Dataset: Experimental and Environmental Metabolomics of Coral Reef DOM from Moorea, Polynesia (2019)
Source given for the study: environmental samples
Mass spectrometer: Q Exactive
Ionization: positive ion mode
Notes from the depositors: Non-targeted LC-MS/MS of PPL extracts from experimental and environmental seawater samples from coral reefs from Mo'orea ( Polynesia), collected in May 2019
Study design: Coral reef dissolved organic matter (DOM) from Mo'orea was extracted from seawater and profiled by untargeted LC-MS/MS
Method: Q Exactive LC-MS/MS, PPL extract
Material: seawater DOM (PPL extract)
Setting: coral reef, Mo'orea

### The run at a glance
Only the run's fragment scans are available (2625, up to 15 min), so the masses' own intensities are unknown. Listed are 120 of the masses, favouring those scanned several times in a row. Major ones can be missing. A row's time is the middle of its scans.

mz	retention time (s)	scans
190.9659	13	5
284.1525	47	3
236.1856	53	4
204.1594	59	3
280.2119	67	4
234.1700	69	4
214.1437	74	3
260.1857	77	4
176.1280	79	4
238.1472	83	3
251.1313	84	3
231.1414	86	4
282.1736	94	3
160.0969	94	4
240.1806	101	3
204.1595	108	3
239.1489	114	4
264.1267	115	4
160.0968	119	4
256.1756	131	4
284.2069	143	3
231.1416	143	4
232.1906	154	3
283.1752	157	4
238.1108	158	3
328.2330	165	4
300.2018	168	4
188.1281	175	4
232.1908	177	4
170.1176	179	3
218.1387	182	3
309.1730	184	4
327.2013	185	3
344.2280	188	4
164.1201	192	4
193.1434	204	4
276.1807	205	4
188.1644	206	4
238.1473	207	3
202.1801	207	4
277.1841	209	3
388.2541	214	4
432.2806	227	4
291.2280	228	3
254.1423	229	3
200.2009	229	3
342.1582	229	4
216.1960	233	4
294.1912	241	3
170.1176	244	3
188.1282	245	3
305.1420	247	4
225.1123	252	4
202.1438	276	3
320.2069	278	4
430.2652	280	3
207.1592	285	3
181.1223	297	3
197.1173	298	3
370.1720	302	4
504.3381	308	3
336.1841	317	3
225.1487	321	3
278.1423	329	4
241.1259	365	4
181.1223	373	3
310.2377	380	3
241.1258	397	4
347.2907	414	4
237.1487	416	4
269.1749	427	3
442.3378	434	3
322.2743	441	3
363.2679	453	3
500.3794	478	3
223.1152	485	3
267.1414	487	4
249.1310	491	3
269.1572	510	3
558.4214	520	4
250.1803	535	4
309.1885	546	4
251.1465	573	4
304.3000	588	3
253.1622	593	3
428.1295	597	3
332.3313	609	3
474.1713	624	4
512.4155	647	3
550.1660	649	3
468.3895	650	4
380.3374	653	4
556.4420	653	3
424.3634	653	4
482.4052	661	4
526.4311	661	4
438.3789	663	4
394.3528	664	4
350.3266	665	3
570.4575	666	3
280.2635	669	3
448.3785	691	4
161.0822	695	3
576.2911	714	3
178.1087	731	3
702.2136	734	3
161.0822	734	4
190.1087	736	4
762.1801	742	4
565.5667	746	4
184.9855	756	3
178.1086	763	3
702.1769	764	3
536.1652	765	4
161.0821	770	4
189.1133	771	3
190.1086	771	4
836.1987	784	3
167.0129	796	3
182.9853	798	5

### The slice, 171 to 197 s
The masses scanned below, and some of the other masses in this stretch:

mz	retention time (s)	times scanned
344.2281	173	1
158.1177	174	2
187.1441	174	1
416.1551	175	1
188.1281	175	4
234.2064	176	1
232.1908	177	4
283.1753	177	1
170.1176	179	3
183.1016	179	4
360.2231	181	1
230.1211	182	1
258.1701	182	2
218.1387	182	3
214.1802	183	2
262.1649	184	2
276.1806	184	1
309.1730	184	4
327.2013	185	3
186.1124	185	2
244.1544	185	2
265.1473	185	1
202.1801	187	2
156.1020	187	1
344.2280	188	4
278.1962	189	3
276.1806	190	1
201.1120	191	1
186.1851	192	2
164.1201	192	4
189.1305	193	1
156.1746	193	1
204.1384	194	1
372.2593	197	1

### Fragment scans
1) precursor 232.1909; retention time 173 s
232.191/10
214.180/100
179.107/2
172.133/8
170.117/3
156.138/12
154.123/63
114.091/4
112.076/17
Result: Likely formula C12H25NO3 ([M+H]+, ion C12H26NO3+). Estimated probability 0.98.

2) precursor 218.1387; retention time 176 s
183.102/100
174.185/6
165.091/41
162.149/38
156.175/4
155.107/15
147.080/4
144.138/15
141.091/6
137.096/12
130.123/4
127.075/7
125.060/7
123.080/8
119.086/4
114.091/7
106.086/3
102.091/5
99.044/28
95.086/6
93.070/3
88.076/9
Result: The ion is C10H20NO4+. Estimated probability 1.00.

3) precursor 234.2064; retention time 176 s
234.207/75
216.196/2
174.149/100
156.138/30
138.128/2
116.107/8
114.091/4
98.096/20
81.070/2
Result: Assigned ions: 174.149 C9H20NO2+, 156.138 C9H18NO+, 116.107 C6H14NO+, 98.096 C6H12N+. The ion is C12H28NO3+. Estimated probability 1.00. Likely class: Organooxygen compounds.

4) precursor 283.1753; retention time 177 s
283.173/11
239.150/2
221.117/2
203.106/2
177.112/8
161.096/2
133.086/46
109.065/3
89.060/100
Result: Assigned product ions: 177.112 C8H17O4+, 133.086 C6H13O3+, 89.060 C4H9O2+. [M+H]+ of Hexaethylene glycol (C12H26O7); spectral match. OCCOCCOCCOCCOCCOCCO. Compound class: Organooxygen compounds.

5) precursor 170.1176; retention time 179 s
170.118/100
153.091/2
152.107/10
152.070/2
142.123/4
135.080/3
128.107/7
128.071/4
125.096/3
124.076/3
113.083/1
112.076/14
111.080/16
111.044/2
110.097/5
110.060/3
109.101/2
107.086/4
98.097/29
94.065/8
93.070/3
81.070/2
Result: Fragments: 152.107 C9H14NO+, 112.076 C6H10NO+, 111.080 C7H11O+, 98.097 C6H12N+. The ion is C9H16NO2+. Estimated probability 1.00.

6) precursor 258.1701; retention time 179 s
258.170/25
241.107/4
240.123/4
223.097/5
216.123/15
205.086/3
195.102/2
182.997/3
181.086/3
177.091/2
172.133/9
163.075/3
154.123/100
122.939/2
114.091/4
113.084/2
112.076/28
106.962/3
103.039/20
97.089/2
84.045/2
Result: The ion is C13H24NO4+. Estimated probability 0.95.

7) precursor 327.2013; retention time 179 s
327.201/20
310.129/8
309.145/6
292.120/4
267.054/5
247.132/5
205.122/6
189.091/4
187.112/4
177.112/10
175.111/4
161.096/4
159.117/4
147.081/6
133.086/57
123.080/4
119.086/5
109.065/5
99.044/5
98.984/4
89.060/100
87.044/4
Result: heptaethylene glycol, OCCOCCOCCOCCOCCOCCOCCO; C14H30O8, [M+H]+. No standard was run. Estimated probability 1.00. Likely class: Organooxygen compounds.
Ranked candidates for C14H30O8 [M+H]+: heptaethylene glycol, OCCOCCOCCOCCOCCOCCOCCO (1.00); not listed (0.00)

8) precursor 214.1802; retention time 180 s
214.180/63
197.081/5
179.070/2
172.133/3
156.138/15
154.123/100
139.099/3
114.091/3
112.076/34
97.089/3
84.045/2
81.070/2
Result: The ion is C12H24NO2+. Estimated probability 0.99.

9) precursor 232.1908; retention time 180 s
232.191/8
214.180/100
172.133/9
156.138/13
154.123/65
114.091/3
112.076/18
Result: Likely formula C12H25NO3 ([M+H]+, ion C12H26NO3+). Estimated probability 0.98.

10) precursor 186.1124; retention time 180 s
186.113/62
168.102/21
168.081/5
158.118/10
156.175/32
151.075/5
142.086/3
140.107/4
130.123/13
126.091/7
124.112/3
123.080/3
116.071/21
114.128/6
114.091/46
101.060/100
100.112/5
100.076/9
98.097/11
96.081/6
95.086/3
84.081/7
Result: The ion is C9H16NO3+. Estimated probability 0.99.

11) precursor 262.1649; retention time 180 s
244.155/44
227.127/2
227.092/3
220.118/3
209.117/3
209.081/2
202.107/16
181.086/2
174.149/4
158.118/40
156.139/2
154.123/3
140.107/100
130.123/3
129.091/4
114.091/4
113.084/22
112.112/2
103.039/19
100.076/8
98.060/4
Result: Peaks explained: 244.155 C12H22NO4+, 158.118 C8H16NO2+, 140.107 C8H14NO+. The ion is C12H24NO5+. Estimated probability 0.99.

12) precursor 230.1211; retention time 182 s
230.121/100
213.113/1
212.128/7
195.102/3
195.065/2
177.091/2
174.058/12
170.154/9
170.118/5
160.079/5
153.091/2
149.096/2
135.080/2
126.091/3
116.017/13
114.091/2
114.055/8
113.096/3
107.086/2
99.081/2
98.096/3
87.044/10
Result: Losses from the precursor: C4H8 to 174.058. Peaks explained: 174.058 C7H12NO2S+, 170.154 C10H20NO+, 160.079 C7H14NOS+, 116.017 C4H6NOS+, 114.055 C5H8NO2+, 87.044 C4H7O2+. Tentative composition C11H20NO2S+. Estimated probability 0.56.

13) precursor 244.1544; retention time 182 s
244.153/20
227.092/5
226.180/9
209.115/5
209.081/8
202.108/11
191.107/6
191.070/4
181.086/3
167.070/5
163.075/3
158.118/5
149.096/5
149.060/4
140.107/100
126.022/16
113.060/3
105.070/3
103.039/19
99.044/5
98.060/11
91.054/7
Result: The ion is C12H22NO4+. Estimated probability 0.97.

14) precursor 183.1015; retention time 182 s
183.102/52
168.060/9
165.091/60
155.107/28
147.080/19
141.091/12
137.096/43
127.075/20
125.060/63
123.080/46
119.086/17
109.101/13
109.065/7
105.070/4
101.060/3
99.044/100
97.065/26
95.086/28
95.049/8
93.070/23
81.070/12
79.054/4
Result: The ion is C10H15O3+. Estimated probability 1.00.

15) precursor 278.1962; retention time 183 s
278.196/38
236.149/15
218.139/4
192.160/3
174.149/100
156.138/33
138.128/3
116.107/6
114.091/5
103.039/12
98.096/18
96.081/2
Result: Fragments: 174.149 C9H20NO2+, 156.138 C9H18NO+, 98.096 C6H12N+. The ion is C13H28NO5+. Estimated probability 0.97. Likely class: Carboxylic acids and derivatives.

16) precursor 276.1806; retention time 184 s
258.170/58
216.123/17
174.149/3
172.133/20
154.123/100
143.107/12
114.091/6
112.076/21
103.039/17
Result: Tentative composition C13H26NO5+. Estimated probability 0.79.

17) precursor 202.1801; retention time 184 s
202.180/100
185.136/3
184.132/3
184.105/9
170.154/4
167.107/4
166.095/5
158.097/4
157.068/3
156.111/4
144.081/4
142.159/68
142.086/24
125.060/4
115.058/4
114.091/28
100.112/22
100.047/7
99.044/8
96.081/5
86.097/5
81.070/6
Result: Fragment formulas: 142.159 C9H20N+, 114.091 C6H12NO+, 100.112 C6H14N+, 99.044 C5H7O2+. Likely formula C11H23NO2 ([M+H]+, ion C11H24NO2+). Estimated probability 0.95.

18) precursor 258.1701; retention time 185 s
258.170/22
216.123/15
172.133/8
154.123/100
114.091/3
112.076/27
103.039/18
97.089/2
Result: Assigned ions: 154.123 C9H16NO+, 112.076 C6H10NO+. The ion is C13H24NO4+. Estimated probability 0.95.

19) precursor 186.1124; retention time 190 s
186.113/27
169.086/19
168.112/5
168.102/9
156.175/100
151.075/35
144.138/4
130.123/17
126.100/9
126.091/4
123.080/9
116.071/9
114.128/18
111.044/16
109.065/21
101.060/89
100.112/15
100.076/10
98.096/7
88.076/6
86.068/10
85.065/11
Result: Losses from the precursor: NH3 to 169.086, H2O + NH3 to 151.075, C3H2O3 to 100.112. Fragment formulas: 169.086 C9H13O3+, 151.075 C9H11O2+, 130.123 C7H16NO+, 114.128 C7H16N+, 109.065 C7H9O+, 101.060 C5H9O2+. The ion is C9H16NO3+. Estimated probability 0.99.

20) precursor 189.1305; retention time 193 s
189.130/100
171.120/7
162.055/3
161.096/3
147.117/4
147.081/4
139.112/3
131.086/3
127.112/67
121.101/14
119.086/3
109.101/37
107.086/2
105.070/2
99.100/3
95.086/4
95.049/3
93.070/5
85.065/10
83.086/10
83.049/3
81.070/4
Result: Losses from the precursor: H2O to 171.120. Tentative composition C10H21OS+. Estimated probability 0.72.

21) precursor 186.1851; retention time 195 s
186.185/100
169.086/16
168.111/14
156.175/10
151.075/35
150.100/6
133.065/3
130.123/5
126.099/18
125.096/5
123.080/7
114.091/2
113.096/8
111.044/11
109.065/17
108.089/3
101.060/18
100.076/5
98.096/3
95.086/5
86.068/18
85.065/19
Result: Losses from the precursor: CH2O to 156.175, C4H8 to 130.123. Tentative composition C11H24NO+. A better scan would help confirm this. Some main peaks are unassigned, so the spectrum may be mixed.

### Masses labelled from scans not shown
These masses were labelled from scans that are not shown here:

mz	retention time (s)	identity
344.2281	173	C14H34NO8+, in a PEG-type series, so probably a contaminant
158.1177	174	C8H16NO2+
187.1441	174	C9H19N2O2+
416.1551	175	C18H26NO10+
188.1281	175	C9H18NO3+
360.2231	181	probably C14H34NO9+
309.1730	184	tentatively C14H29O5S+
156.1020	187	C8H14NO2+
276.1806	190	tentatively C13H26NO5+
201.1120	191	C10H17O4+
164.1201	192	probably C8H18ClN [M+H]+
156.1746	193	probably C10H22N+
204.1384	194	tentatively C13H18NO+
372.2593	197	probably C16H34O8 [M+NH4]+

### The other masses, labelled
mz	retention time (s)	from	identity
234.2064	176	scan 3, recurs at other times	C12H28NO3+ (perhaps background, or a peak's tail)
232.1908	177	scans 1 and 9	probably C12H25NO3 [M+H]+
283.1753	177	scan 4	putatively Hexaethylene glycol, C12H26O7 [M+H]+, usually a lab contaminant
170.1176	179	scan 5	C9H16NO2+
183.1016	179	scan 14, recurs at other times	C10H15O3+ (perhaps background, or a peak's tail)
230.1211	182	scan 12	tentatively C11H20NO2S+
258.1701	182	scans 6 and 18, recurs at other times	C13H24NO4+ (perhaps background, or a peak's tail)
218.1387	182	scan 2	C10H20NO4+
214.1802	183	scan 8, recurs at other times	C12H24NO2+ (perhaps background, or a peak's tail)
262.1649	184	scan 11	C12H24NO5+
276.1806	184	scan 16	tentatively C13H26NO5+
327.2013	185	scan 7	heptaethylene glycol, C14H30O8 [M+H]+, usually a lab contaminant
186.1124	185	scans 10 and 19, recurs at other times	C9H16NO3+ (perhaps background, or a peak's tail)
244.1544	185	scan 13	C12H22NO4+
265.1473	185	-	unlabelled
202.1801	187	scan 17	probably C11H23NO2 [M+H]+
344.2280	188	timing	probably [M+NH4]+ of the molecule that gives 327.2013 (heptaethylene glycol), usually a lab contaminant
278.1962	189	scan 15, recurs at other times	C13H28NO5+ (perhaps background, or a peak's tail)
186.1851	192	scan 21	tentatively C11H24NO+ (the spectrum may be mixed)
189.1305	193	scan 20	tentatively C10H21OS+

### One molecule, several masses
- At 185 s, 2 masses probably come from one molecule, heptaethylene glycol (C14H30O8), usually a lab contaminant: 327.2013 [M+H]+ and 344.2280 [M+NH4]+.